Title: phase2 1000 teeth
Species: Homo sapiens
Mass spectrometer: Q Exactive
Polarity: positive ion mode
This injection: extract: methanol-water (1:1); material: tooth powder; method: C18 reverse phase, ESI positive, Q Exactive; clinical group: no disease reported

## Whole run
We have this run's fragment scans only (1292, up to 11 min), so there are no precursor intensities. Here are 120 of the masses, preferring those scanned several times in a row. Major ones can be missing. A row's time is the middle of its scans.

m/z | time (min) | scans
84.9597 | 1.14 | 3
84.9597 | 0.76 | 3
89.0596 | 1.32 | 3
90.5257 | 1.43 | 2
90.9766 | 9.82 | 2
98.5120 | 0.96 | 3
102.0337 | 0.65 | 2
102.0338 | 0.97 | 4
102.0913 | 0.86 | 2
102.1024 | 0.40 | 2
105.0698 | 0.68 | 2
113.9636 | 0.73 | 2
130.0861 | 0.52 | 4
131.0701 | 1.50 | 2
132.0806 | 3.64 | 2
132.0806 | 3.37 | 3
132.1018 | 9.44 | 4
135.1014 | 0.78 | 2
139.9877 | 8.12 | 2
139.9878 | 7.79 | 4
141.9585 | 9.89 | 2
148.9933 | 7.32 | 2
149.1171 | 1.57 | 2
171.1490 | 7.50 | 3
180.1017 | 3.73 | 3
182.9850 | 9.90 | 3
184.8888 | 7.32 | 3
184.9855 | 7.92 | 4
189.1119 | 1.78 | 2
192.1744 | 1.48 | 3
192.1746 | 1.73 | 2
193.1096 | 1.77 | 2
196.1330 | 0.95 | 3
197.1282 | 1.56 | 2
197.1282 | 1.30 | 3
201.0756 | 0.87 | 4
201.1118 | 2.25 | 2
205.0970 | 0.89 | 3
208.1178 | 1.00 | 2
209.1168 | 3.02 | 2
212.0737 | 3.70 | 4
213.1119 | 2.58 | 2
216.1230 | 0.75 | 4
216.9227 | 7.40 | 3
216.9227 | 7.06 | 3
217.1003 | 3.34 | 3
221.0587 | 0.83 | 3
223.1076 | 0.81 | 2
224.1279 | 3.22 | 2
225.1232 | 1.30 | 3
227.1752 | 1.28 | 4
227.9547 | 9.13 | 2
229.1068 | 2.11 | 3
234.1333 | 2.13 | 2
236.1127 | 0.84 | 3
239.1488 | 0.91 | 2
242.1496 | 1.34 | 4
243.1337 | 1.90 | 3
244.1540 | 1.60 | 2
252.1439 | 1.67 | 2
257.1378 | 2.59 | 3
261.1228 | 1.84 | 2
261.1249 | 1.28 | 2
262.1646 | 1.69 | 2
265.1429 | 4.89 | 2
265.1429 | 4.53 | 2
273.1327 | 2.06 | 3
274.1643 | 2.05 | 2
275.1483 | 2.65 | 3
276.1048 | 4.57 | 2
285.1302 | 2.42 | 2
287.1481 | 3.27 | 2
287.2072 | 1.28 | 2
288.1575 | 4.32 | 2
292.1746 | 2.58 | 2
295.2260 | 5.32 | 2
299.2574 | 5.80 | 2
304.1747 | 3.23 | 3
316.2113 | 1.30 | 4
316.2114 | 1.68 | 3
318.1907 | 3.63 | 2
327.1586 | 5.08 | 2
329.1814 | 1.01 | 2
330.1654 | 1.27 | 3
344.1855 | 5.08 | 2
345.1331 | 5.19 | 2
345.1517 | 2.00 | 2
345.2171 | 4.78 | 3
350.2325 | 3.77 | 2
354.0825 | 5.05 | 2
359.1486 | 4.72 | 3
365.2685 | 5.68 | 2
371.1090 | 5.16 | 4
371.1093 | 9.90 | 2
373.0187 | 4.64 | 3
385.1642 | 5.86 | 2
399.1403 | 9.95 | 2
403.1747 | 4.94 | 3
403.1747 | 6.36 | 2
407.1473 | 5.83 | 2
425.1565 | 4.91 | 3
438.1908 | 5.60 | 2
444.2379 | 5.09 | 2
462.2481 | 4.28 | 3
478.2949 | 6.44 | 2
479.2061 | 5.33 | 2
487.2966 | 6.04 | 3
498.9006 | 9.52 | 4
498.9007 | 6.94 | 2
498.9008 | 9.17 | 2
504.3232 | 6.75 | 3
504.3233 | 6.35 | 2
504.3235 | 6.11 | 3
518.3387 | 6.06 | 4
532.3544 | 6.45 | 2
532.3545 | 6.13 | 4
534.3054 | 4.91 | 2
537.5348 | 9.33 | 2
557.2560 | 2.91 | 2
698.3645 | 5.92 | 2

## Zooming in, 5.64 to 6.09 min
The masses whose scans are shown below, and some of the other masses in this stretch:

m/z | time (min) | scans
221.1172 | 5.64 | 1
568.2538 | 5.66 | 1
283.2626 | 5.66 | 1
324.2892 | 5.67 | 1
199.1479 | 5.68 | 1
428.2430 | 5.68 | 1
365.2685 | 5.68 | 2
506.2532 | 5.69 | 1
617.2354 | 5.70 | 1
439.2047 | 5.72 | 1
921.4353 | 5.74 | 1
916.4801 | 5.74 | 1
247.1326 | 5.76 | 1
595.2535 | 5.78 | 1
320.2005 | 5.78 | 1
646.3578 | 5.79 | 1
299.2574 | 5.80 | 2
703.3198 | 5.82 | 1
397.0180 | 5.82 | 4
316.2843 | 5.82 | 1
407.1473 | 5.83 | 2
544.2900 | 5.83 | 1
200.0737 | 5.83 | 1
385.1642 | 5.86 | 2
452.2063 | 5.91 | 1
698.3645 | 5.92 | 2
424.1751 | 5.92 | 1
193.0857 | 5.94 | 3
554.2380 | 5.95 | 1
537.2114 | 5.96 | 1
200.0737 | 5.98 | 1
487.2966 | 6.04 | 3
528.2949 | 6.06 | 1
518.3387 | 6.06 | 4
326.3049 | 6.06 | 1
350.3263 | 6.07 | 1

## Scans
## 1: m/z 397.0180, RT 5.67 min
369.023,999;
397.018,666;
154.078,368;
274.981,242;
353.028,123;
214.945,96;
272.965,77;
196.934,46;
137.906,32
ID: Losses from the precursor: CO to 369.023, CO2 to 353.028. Candidate ion formulas, none certain: C19H14BrN2O3+ 0.26. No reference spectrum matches.

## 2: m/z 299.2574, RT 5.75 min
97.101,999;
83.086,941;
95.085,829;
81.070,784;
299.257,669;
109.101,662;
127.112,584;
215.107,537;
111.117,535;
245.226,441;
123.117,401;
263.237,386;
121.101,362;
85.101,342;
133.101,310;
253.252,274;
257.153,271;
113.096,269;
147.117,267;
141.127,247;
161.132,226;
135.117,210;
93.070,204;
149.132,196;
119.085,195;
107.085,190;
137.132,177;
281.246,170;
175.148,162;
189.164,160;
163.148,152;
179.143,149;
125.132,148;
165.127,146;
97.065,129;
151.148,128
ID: Ion formula C18H35O3+; adduct and structure open.
Assigned peaks:
299.257 = precursor
281.246 = C18H33O2+
263.237 = C18H31O+
253.252 = C17H33O+
245.226 = C18H29+
163.148 = C12H19+
161.132 = C12H17+
151.148 = C11H19+
149.132 = C11H17+
147.117 = C11H15+
141.127 = C9H17O+
137.132 = C10H17+
135.117 = C10H15+
133.101 = C10H13+
127.112 = C8H15O+
125.132 = C9H17+
123.117 = C9H15+
121.101 = C9H13+
119.085 = C9H11+
113.096 = C7H13O+
111.117 = C8H15+
109.101 = C8H13+
107.085 = C8H11+
97.101 = C7H13+
97.065 = C6H9O+
95.085 = C7H11+
93.070 = C7H9+
85.101 = C6H13+
83.086 = C6H11+
81.070 = C6H9+

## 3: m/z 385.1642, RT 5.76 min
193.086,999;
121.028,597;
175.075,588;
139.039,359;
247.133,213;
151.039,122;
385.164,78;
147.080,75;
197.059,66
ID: Ion formula C22H25O6+; adduct and structure open.
Assigned peaks:
385.164 = precursor
247.133 = C15H19O3+
197.059 = C13H9O2+
193.086 = C11H13O3+
175.075 = C11H11O2+
151.039 = C8H7O3+
147.080 = C10H11O+
139.039 = C7H7O3+
121.028 = C7H5O2+

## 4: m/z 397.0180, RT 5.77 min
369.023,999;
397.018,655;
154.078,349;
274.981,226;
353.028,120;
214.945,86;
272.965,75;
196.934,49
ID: Losses from the precursor: CO to 369.023, CO2 to 353.028. Candidate ion formulas, none certain: C19H14BrN2O3+ 0.44. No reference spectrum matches.

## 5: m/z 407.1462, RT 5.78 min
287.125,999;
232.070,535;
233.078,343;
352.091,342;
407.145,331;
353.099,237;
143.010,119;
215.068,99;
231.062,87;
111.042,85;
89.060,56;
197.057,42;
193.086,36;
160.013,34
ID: Tentative composition C22H24NaO6+.
Assigned peaks:
407.145 = precursor
353.099 = C18H18NaO6+
352.091 = C18H17NaO6+•
287.125 = C15H20NaO4+
233.078 = C11H14NaO4+
232.070 = C11H13NaO4+•
231.062 = C11H12NaO4+
215.068 = C11H12NaO3+
197.057 = C11H10NaO2+
143.010 = C7H4NaO2+
111.042 = C4H8NaO2+

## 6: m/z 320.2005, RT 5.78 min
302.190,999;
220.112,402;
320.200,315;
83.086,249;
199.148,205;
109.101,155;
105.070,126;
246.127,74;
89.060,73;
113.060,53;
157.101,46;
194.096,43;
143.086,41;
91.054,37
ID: Ion C22H26NO+, likely [M+H]+ of C22H25NO; structure open.
Assigned peaks:
320.200 = precursor
302.190 = C22H24N+
246.127 = C18H16N+
220.112 = C16H14N+
199.148 = C15H19+
194.096 = C14H12N+
157.101 = C12H13+
143.086 = C11H11+
109.101 = C8H13+
105.070 = C8H9+
83.086 = C6H11+

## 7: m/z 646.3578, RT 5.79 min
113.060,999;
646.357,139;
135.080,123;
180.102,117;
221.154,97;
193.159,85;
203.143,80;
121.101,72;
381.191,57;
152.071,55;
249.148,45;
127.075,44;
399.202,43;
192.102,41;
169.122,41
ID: Ion formula C35H52NO10+; adduct and structure open.
Assigned peaks:
646.357 = precursor
399.202 = C20H31O8+
381.191 = C20H29O7+
249.148 = C15H21O3+
221.154 = C14H21O2+
203.143 = C14H19O+
193.159 = C13H21O+
192.102 = C11H14NO2+
180.102 = C10H14NO2+
169.122 = C10H17O2+
152.071 = C8H10NO2+
135.080 = C9H11O+
127.075 = C7H11O2+
121.101 = C9H13+
113.060 = C6H9O2+

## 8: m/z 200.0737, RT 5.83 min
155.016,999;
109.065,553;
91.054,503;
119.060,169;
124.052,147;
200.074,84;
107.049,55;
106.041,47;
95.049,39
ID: Ion formula C9H14NO2S+; adduct and structure open. Class: Benzene and substituted derivatives.
Assigned peaks:
200.074 = precursor
155.016 = C7H7O2S+
124.052 = C7H8O2+•
109.065 = C7H9O+
107.049 = C7H7O+
91.054 = C7H7+

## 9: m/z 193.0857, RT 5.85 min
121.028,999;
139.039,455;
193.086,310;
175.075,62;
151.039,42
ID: Ion formula C11H13O3+; adduct and structure open.
Assigned peaks:
193.086 = precursor
175.075 = C11H11O2+
151.039 = C8H7O3+
139.039 = C7H7O3+
121.028 = C7H5O2+

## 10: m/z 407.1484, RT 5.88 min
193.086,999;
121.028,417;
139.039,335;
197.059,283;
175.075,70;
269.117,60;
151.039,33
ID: Tentative composition C24H23O6+.
Assigned peaks:
269.117 = C17H17O3+
197.059 = C13H9O2+
193.086 = C11H13O3+
175.075 = C11H11O2+
139.039 = C7H7O3+
121.028 = C7H5O2+

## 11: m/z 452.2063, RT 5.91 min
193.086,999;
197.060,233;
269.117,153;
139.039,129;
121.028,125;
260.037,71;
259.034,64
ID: Tentative composition C26H30NO6+.
Assigned peaks:
269.117 = C17H17O3+
197.060 = C13H9O2+
193.086 = C11H13O3+
139.039 = C7H7O3+
121.028 = C7H5O2+

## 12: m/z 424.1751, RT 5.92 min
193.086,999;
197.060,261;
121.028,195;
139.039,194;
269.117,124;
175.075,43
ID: Tentative composition C24H26NO6+.
Assigned peaks:
269.117 = C17H17O3+
197.060 = C13H9O2+
193.086 = C11H13O3+
175.075 = C11H11O2+
139.039 = C7H7O3+
121.028 = C7H5O2+

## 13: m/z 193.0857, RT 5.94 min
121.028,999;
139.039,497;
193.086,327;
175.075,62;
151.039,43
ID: Ion formula C11H13O3+; adduct and structure open.
Assigned peaks:
193.086 = precursor
175.075 = C11H11O2+
151.039 = C8H7O3+
139.039 = C7H7O3+
121.028 = C7H5O2+

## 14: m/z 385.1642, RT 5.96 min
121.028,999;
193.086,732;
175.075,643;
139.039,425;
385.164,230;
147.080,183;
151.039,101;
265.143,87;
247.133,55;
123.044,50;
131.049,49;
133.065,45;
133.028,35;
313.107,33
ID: Ion formula C22H25O6+; adduct and structure open.
Assigned peaks:
385.164 = precursor
265.143 = C15H21O4+
247.133 = C15H19O3+
193.086 = C11H13O3+
175.075 = C11H11O2+
151.039 = C8H7O3+
147.080 = C10H11O+
139.039 = C7H7O3+
133.065 = C9H9O+
131.049 = C9H7O+
123.044 = C7H7O2+
121.028 = C7H5O2+

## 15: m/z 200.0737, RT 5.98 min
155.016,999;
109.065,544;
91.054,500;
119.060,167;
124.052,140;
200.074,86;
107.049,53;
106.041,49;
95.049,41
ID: Ion formula C9H14NO2S+; adduct and structure open. Class: Benzene and substituted derivatives.
Assigned peaks:
200.074 = precursor
155.016 = C7H7O2S+
124.052 = C7H8O2+•
109.065 = C7H9O+
107.049 = C7H7O+
95.049 = C6H7O+
91.054 = C7H7+

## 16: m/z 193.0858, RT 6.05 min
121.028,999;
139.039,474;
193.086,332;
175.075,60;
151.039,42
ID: Ion formula C11H13O3+; adduct and structure open.
Assigned peaks:
193.086 = precursor
175.075 = C11H11O2+
151.039 = C8H7O3+
139.039 = C7H7O3+
121.028 = C7H5O2+

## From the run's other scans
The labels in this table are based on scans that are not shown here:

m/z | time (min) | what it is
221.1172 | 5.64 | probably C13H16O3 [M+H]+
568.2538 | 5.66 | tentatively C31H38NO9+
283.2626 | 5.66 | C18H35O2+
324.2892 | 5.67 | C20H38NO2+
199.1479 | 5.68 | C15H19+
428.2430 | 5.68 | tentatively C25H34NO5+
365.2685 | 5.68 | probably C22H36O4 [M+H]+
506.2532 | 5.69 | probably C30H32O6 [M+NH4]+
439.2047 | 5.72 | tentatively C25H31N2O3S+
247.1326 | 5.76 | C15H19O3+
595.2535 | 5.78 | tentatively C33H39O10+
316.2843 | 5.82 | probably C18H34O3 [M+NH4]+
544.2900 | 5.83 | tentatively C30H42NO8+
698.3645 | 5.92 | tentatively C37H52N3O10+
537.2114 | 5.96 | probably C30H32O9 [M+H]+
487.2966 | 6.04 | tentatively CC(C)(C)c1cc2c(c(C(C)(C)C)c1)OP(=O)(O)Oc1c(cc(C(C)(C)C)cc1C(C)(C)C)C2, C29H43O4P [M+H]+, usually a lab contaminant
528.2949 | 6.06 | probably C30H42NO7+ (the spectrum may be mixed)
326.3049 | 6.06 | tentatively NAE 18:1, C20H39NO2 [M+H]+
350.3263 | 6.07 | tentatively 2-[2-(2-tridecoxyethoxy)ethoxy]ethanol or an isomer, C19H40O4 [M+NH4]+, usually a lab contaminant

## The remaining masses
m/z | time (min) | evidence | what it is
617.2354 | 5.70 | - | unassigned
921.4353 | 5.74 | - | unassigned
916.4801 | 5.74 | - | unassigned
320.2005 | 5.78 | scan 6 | probably C22H25NO [M+H]+
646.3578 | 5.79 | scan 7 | C35H52NO10+
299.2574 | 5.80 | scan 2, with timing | probably [M+H]+ of the molecule that gives 316.2843 (C18H34O3)
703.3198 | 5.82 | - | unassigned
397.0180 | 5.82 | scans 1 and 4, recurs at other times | unassigned (perhaps background, or a peak's tail)
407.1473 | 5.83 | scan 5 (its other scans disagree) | tentatively C22H24NaO6+
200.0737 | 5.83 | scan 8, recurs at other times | C9H14NO2S+ (perhaps background, or a peak's tail)
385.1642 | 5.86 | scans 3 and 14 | C22H25O6+
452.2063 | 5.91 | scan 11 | tentatively C26H30NO6+
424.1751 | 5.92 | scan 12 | tentatively C24H26NO6+
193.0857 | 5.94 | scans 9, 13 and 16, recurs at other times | C11H13O3+ (perhaps background, or a peak's tail)
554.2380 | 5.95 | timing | probably [M+NH4]+ of the molecule that gives 537.2114 (C30H32O9)
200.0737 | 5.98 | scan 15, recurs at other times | C9H14NO2S+ (perhaps background, or a peak's tail)
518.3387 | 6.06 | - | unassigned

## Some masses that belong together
- At 5.82 min, 2 masses probably come from one molecule, C18H34O3: 316.2843 [M+NH4]+ and 299.2574 [M+H]+.
- At 5.96 min, 2 masses probably come from one molecule, C30H32O9: 537.2114 [M+H]+ and 554.2380 [M+NH4]+.